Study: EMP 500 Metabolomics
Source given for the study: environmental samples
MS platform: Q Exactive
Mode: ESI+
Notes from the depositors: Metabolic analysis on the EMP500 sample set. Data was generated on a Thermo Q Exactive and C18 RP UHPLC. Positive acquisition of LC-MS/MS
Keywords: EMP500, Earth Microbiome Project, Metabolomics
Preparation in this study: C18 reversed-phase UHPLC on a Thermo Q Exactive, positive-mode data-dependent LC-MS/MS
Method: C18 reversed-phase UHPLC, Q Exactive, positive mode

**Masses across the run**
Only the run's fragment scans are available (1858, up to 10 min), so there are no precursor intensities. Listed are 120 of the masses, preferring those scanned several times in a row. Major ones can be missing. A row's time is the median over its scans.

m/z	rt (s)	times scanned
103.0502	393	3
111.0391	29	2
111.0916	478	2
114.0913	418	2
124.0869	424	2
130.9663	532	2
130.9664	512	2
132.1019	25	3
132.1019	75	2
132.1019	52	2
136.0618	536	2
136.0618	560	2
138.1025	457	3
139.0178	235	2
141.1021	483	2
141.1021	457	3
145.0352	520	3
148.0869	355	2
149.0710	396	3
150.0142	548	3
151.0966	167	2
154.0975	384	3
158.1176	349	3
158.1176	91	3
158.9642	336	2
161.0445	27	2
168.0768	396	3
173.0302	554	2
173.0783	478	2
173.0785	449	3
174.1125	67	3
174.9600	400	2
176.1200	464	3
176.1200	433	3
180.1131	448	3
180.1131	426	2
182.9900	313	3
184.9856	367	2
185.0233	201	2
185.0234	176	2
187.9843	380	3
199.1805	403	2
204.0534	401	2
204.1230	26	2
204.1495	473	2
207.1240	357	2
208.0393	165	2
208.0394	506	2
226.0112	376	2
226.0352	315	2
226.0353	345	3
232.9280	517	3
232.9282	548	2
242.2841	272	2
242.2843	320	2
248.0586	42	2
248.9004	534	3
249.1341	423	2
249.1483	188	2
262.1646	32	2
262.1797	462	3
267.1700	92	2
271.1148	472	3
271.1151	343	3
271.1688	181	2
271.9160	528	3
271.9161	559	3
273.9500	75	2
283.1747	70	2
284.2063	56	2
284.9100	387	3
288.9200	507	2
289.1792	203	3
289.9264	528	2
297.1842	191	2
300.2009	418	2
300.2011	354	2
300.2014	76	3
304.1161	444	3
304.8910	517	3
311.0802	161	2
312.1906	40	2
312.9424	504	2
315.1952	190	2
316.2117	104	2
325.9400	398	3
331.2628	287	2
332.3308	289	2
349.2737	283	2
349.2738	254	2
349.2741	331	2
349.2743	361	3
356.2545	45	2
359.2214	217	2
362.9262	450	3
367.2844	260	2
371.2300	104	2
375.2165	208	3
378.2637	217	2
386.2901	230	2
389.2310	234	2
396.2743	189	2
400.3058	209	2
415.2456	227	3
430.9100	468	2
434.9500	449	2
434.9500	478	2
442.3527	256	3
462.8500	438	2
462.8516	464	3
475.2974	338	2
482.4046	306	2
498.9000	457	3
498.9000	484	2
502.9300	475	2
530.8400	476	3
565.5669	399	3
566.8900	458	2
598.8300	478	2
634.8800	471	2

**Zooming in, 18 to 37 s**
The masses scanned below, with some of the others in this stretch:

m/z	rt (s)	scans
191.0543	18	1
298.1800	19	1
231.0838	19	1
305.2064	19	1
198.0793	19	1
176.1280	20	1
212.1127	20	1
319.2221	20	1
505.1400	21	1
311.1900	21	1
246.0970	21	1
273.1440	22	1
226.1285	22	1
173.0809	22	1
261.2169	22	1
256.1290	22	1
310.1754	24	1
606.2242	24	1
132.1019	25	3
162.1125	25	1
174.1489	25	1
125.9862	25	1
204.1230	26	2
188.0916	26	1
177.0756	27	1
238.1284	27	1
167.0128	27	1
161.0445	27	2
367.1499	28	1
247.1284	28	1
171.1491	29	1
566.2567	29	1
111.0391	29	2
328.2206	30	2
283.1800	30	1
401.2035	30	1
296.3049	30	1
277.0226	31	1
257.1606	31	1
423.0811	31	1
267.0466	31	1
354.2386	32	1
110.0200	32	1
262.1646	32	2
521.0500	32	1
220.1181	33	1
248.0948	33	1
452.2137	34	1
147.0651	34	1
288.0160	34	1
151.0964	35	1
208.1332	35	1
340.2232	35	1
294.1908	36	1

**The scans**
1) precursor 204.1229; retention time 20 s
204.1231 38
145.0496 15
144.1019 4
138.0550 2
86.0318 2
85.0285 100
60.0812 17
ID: Ion formula C9H18NO4+; adduct and structure open.
Assigned peaks:
60.0812 = C3H10N+
85.0285 = C4H5O2+
145.0496 = C6H9O4+ (loss of C3H9N)
204.1231 = precursor

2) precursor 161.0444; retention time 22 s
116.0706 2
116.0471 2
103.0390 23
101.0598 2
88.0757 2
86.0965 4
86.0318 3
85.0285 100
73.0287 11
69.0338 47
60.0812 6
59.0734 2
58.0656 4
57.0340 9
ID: Ion formula C6H9O5+; adduct and structure open.
Assigned peaks:
57.0340 = C3H5O+
69.0338 = C4H5O+ (loss of C2H4O4)
73.0287 = C3H5O2+ (loss of C3H4O3)
85.0285 = C4H5O2+ (loss of C2H4O3)
103.0390 = C4H7O3+ (loss of C2H2O2)
Candidates for C6H8O5 [M+H]+, with the chance of each:
3-dehydrolevoglucosan, O=C1C(O)C2COC(O2)C1O (14%)
2,4,6-trioxatricyclo[3.3.1.03,7]nonane-8,9-diol, OC1C2OC3OC1C(O)C3O2 (13%)
O=C1OC2C(O)COC2C1O (5%)
something else (68%)

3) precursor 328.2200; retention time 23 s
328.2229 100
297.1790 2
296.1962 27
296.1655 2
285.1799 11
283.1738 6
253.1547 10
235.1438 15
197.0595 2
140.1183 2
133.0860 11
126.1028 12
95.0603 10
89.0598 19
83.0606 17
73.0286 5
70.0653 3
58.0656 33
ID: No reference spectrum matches. No confident formula. By mass alone: 133.0860 C6H13O3+, 95.0603 C5H7N2+, 89.0598 C4H9O2+, 83.0606 C4H7N2+, 73.0286 C3H5O2+, 70.0653 C4H8N+, 58.0656 C3H8N+. Commonly read as 133.0860 (polyethylene glycol unit), 89.0598 (polyethylene glycol unit), though other structures fit.

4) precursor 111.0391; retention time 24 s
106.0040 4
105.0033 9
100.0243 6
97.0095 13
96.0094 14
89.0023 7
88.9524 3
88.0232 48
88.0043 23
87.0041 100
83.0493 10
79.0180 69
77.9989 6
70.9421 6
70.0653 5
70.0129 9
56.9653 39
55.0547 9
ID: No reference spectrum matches. No confident formula.

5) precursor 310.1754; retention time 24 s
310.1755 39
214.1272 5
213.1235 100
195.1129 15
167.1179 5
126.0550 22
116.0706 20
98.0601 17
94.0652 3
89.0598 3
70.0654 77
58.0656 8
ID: Likely Pro-Pro-Pro, O=C(O)C1CCCN1C(=O)C1CCCN1C(=O)C1CCCN1 or a close isomer (C15H23N3O4, [M+H]+).
Assigned peaks:
58.0656 = C3H8N+
70.0654 = C4H8N+
98.0601 = C5H8NO+
116.0706 = C5H10NO2+
126.0550 = C6H8NO2+
167.1179 = C9H15N2O+
195.1129 = C10H15N2O2+
213.1235 = C10H17N2O3+ (loss of C5H7NO)
310.1755 = precursor

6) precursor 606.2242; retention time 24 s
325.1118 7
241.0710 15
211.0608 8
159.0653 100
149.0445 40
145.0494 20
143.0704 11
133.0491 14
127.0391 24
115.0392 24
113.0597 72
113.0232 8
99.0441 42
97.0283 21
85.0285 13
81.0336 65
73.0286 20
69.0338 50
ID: C22H40NO18+; most likely C22H36O18 as [M+NH4]+. No structure assigned.
Assigned peaks:
69.0338 = C4H5O+
73.0286 = C3H5O2+
81.0336 = C5H5O+
85.0285 = C4H5O2+
97.0283 = C5H5O2+
99.0441 = C5H7O2+
113.0232 = C5H5O3+
113.0597 = C6H9O2+
115.0392 = C5H7O3+
127.0391 = C6H7O3+
133.0491 = C5H9O4+
143.0704 = C7H11O3+
145.0494 = C6H9O4+
149.0445 = C5H9O5+
159.0653 = C7H11O4+
211.0608 = C10H11O5+
241.0710 = C11H13O6+
325.1118 = C12H21O10+

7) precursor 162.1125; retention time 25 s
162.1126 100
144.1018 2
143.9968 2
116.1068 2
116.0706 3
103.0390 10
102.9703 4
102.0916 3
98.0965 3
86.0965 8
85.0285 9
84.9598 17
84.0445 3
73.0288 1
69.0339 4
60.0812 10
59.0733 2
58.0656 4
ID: Ion formula C7H16NO3+; adduct and structure open.
Assigned peaks:
58.0656 = C3H8N+
60.0812 = C3H10N+
69.0339 = C4H5O+
73.0288 = C3H5O2+ (loss of C4H11NO)
84.0445 = C4H6NO+
85.0285 = C4H5O2+
86.0965 = C5H12N+ (loss of C2H4O3)
98.0965 = C6H12N+ (loss of CH2O2 + H2O)
102.0916 = C5H12NO+ (loss of C2H4O2)
103.0390 = C4H7O3+ (loss of C3H9N)
116.0706 = C5H10NO2+ (loss of C2H6O)
116.1068 = C6H14NO+ (loss of CH2O2)
144.1018 = C7H14NO2+ (loss of H2O)
162.1126 = precursor

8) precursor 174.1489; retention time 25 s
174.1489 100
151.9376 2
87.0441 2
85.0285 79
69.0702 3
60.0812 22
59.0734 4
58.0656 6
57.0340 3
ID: Ion formula C9H20NO2+; adduct and structure open.
Assigned peaks:
58.0656 = C3H8N+
60.0812 = C3H10N+
69.0702 = C5H9+
85.0285 = C4H5O2+
174.1489 = precursor

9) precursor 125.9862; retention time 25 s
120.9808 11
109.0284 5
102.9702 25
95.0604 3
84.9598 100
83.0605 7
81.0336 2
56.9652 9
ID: Likely calcium adduct ion: CaC3H4NO2+.

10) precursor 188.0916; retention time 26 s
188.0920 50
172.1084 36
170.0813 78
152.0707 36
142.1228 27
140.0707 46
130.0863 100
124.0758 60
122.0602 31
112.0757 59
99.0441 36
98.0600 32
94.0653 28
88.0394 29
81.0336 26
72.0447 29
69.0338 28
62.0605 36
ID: Ion formula C8H14NO4+; adduct and structure open.
Assigned peaks:
62.0605 = C2H8NO+
69.0338 = C4H5O+
72.0447 = C3H6NO+
81.0336 = C5H5O+
88.0394 = C3H6NO2+
94.0653 = C6H8N+ (loss of C2H6O4)
98.0600 = C5H8NO+ (loss of C3H6O3)
99.0441 = C5H7O2+ (loss of C3H7NO2)
112.0757 = C6H10NO+ (loss of C2H4O3)
122.0602 = C7H8NO+
124.0758 = C7H10NO+ (loss of CH2O2 + H2O)
130.0863 = C6H12NO2+ (loss of C2H2O2)
140.0707 = C7H10NO2+ (loss of CH4O2)
152.0707 = C8H10NO2+ (loss of 2 H2O)
170.0813 = C8H12NO3+ (loss of H2O)
188.0920 = precursor

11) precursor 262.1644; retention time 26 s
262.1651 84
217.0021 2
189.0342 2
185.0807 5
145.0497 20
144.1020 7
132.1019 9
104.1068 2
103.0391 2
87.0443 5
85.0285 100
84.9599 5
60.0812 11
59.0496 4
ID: [M+H]+ of CAR 5:0;O, C12H23NO5 (rule-based lipid annotation).
Assigned peaks:
59.0496 = C3H7O+
60.0812 = C3H10N+
85.0285 = C4H5O2+
87.0443 = C4H7O2+
132.1019 = C6H14NO2+
144.1020 = C7H14NO2+
145.0497 = C6H9O4+
185.0807 = C9H13O4+
262.1651 = precursor

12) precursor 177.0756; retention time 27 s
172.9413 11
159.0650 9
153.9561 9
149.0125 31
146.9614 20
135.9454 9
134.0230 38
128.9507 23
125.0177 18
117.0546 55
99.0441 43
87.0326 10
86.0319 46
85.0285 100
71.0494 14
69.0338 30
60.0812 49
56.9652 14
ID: C7H13O5+; most likely C7H12O5 as [M+H]+. No structure assigned.

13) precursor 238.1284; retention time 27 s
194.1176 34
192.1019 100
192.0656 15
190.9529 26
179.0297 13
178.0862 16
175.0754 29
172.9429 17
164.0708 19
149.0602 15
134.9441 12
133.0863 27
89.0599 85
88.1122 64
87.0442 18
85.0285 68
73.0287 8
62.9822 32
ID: Ion formula probably C9H20NO6+. This ion alone may not settle the call.

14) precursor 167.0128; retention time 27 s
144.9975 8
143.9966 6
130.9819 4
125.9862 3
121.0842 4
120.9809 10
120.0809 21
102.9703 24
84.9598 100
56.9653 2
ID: Likely calcium adduct ion: CaC5H7N2O2+.

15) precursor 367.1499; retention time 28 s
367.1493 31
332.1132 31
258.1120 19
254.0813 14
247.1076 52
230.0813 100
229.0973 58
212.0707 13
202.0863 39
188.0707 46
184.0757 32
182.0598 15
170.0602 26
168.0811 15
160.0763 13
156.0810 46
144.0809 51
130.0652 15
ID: Level 4: C17H22N2O7 | [M+H]+.
Assigned peaks:
130.0652 = C9H8N+
144.0809 = C10H10N+
156.0810 = C11H10N+
160.0763 = C10H10NO+
168.0811 = C12H10N+
170.0602 = C11H8NO+
182.0598 = C12H8NO+
184.0757 = C12H10NO+
188.0707 = C11H10NO2+
202.0863 = C12H12NO2+
229.0973 = C13H13N2O2+
230.0813 = C13H12NO3+
247.1076 = C13H15N2O3+
254.0813 = C15H12NO3+
258.1120 = C15H16NO3+
332.1132 = C17H18NO6+ (loss of H2O + NH3)
367.1493 = precursor

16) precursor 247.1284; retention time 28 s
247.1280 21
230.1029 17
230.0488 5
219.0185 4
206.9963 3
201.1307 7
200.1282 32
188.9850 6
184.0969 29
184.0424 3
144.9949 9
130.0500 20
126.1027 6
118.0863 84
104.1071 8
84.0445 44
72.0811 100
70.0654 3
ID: Level 3: related to the [M+H]+ ion of gamma-Glutamylleucine, CC(C)CC(N=C(O)CCC(N)C(=O)O)C(=O)O, with -CH2 (-14.0157 Da). 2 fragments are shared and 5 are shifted. Ion C10H19N2O5+, neutral C10H18N2O5. Likely change: one CH2 fewer (demethylated form or lower homolog). The link is tentative.
Assigned peaks:
72.0811 = C4H10N+
84.0445 = C4H6NO+
118.0863 = C5H12NO2+
130.0500 = C5H8NO3+
184.0969 = C9H14NO3+ (loss of CH5NO2)
230.1029 = C10H16NO5+ (loss of NH3)
247.1280 = precursor

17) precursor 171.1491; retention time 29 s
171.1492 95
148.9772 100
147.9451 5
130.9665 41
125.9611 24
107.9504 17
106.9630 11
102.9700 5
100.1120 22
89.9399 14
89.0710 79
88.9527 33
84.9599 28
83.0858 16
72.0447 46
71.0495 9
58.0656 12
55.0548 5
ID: Ion formula probably C9H19N2O+.

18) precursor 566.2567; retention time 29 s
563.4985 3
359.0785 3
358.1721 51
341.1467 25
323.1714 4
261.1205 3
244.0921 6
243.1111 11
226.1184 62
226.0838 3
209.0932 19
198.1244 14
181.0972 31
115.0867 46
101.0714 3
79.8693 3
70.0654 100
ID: Ion formula probably C24H36N7O9+.
Assigned peaks:
70.0654 = C4H8N+
115.0867 = C5H11N2O+
181.0972 = C9H13N2O2+
198.1244 = C9H16N3O2+
209.0932 = C10H13N2O3+
226.1184 = C10H16N3O3+
244.0921 = C9H14N3O5+
341.1467 = C14H21N4O6+
358.1721 = C14H24N5O6+

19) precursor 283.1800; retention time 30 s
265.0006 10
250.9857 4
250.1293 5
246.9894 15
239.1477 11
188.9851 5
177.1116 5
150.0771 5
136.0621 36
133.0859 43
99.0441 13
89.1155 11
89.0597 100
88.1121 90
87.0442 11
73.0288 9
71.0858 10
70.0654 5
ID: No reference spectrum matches. No confident formula. By mass alone: 89.0597 C4H9O2+, 88.1121 C5H14N+, 73.0288 C3H5O2+, 71.0858 C5H11+. Commonly read as 89.0597 (polyethylene glycol unit), though other structures fit.

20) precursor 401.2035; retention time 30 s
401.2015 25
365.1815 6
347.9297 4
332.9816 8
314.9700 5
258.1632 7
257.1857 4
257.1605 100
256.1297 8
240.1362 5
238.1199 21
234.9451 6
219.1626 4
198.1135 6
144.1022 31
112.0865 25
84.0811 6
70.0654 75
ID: C17H29N4O7+; most likely C17H28N4O7 as [M+H]+. No structure assigned. This scan alone may not settle the call.
Assigned peaks:
70.0654 = C4H8N+
84.0811 = C5H10N+
112.0865 = C5H10N3+
144.1022 = C7H14NO2+
198.1135 = C10H16NO3+
256.1297 = C11H18N3O4+
257.1605 = C11H21N4O3+
257.1857 = C13H25N2O3+
365.1815 = C17H25N4O5+ (loss of 2 H2O)
401.2015 = precursor

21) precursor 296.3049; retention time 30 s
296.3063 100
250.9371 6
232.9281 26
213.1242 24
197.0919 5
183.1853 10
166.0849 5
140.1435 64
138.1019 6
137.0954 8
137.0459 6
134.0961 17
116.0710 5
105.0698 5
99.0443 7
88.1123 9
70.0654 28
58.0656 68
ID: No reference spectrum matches. Ranked ion formulas (unconfirmed): C18H38N3+, score 0.14. By mass alone: 140.1435 C9H18N+, 88.1123 C5H14N+, 70.0654 C4H8N+, 58.0656 C3H8N+. Commonly read as 70.0654 (proline immonium), though other structures fit.

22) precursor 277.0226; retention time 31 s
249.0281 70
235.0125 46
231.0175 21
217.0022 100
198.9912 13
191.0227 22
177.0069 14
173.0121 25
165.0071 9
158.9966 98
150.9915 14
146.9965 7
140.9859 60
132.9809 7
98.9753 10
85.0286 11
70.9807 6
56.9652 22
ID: Likely metal adduct ion.

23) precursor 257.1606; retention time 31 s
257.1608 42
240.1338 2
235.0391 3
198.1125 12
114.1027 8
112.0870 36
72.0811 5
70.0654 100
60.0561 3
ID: Ion formula C11H21N4O3+; adduct and structure open.
Assigned peaks:
70.0654 = C4H8N+
72.0811 = C4H10N+
112.0870 = C5H10N3+
114.1027 = C5H12N3+
198.1125 = C10H16NO3+ (loss of CH5N3)
257.1608 = precursor

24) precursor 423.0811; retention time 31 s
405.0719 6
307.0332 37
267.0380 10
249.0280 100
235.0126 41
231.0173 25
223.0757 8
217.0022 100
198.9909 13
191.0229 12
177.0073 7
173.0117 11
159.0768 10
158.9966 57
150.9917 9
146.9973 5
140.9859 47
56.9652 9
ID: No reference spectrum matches. Ranked ion formulas (unconfirmed): C13H19N4O10S+, score 0.09. By mass alone: 159.0768 C6H11N2O3+.

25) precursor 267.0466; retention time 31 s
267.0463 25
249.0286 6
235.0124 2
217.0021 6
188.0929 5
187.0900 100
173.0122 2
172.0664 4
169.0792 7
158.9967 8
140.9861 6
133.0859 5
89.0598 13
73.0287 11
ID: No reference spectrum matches. Ranked ion formulas (unconfirmed): C8H15N2O4S2+, score 0.14. Neutral losses: SO3 to 187.0900. By mass alone: 89.0598 C4H9O2+, 73.0287 C3H5O2+.

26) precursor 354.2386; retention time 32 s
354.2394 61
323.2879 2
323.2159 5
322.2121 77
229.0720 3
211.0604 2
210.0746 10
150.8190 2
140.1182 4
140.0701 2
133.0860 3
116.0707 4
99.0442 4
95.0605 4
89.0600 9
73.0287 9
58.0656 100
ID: Ion formula probably C18H32N3O4+.
Assigned peaks:
58.0656 = C3H8N+
73.0287 = C3H5O2+
140.1182 = C7H14N3+
322.2121 = C17H28N3O3+ (loss of CH4O)
354.2394 = precursor

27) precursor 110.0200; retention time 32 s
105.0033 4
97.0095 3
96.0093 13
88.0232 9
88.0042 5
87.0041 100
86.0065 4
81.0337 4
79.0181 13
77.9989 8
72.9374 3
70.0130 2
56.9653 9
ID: Likely inorganic or metal-containing ion. This scan alone may not settle the call.

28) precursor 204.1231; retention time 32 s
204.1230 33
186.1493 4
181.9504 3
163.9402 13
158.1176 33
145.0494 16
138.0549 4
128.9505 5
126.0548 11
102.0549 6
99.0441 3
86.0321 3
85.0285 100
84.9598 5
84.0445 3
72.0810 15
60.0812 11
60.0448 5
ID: Ion formula C9H18NO4+; adduct and structure open.
Assigned peaks:
60.0448 = C2H6NO+
60.0812 = C3H10N+
72.0810 = C4H10N+
85.0285 = C4H5O2+
102.0549 = C4H8NO2+
126.0548 = C6H8NO2+
145.0494 = C6H9O4+ (loss of C3H9N)
158.1176 = C8H16NO2+ (loss of CH2O2)
204.1230 = precursor

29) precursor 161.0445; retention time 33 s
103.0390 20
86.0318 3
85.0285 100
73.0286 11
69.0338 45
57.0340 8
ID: Ion formula C6H9O5+; adduct and structure open.
Assigned peaks:
57.0340 = C3H5O+
69.0338 = C4H5O+ (loss of C2H4O4)
73.0286 = C3H5O2+ (loss of C3H4O3)
85.0285 = C4H5O2+ (loss of C2H4O3)
103.0390 = C4H7O3+ (loss of C2H2O2)
Candidates for C6H8O5 [M+H]+, with the chance of each:
3-dehydrolevoglucosan, O=C1C(O)C2COC(O2)C1O (14%)
2,4,6-trioxatricyclo[3.3.1.03,7]nonane-8,9-diol, OC1C2OC3OC1C(O)C3O2 (13%)
O=C1OC2C(O)COC2C1O (5%)
something else (68%)

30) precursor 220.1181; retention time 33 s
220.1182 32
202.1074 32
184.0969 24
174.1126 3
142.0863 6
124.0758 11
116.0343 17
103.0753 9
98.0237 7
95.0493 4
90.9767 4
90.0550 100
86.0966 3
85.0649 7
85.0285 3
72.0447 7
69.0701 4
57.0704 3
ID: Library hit: pantothenic acid; C9H17NO5; [M+H]+; OC(=O)CCNC(=O)C(O)C(C)(C)CO.
Assigned peaks:
57.0704 = C4H9+
69.0701 = C5H9+
72.0447 = C3H6NO+
85.0649 = C5H9O+
86.0966 = C5H12N+
90.0550 = C3H8NO2+
95.0493 = C6H7O+
98.0237 = C4H4NO2+
103.0753 = C5H11O2+ from *C(O)C(C)(C)CO
116.0343 = C4H6NO3+ from *C(=O)NCCC(=O)O
124.0758 = C7H10NO+
142.0863 = C7H12NO2+ (loss of C2H6O3)
174.1126 = C8H16NO3+ (loss of CH2O2)
184.0969 = C9H14NO3+ (loss of 2 H2O)
202.1074 = C9H16NO4+ (loss of H2O)
220.1182 = precursor

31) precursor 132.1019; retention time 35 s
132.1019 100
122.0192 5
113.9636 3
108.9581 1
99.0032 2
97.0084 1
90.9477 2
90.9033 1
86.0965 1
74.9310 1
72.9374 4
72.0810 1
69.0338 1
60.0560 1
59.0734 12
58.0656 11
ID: Ion formula C6H14NO2+; adduct and structure open.
Assigned peaks:
58.0656 = C3H8N+ (loss of C3H6O2)
69.0338 = C4H5O+
72.0810 = C4H10N+ (loss of C2H4O2)
86.0965 = C5H12N+ (loss of CH2O2)
132.1019 = precursor

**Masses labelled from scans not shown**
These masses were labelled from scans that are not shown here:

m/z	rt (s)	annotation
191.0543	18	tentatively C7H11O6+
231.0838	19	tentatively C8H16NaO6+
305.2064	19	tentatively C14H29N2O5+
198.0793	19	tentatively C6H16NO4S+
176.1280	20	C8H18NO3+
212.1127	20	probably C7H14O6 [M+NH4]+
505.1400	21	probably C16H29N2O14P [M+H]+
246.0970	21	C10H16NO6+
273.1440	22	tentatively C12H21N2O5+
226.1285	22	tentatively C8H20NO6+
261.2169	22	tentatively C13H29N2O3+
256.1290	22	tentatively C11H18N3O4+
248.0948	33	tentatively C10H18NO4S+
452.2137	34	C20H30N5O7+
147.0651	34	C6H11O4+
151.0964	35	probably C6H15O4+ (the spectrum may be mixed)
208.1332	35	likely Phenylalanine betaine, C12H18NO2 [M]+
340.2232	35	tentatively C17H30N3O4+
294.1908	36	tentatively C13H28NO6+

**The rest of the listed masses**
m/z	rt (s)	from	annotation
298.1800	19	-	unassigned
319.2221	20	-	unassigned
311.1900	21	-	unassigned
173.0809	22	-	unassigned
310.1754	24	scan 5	likely Pro-Pro-Pro or an isomer, C15H23N3O4 [M+H]+
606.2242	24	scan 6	probably C22H36O18 [M+NH4]+
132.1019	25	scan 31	C6H14NO2+
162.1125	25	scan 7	C7H16NO3+
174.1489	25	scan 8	C9H20NO2+
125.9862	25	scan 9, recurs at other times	probably a calcium adduct ion (perhaps background, or a peak's tail)
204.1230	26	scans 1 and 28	C9H18NO4+
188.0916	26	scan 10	C8H14NO4+
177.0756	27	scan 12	probably C7H12O5 [M+H]+
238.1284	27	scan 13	tentatively C9H20NO6+
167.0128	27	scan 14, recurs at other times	probably a calcium adduct ion (perhaps background, or a peak's tail)
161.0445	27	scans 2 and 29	C6H9O5+
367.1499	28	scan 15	probably C17H22N2O7 [M+H]+
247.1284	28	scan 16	probably C10H18N2O5 [M+H]+
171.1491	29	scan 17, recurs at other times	tentatively C9H19N2O+ (perhaps background, or a peak's tail)
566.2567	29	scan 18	tentatively C24H36N7O9+
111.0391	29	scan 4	unassigned
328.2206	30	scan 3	unassigned
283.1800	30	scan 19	unassigned
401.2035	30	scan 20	probably C17H28N4O7 [M+H]+
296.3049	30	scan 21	unassigned
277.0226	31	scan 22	probably a metal adduct ion
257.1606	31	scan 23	C11H21N4O3+
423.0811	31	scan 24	unassigned
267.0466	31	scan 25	unassigned
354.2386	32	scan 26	tentatively C18H32N3O4+
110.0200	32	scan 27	probably an inorganic or metal-containing ion
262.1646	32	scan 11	CAR 5:0;O, C12H23NO5 [M+H]+
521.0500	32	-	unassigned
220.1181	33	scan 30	putatively pantothenic acid, C9H17NO5 [M+H]+
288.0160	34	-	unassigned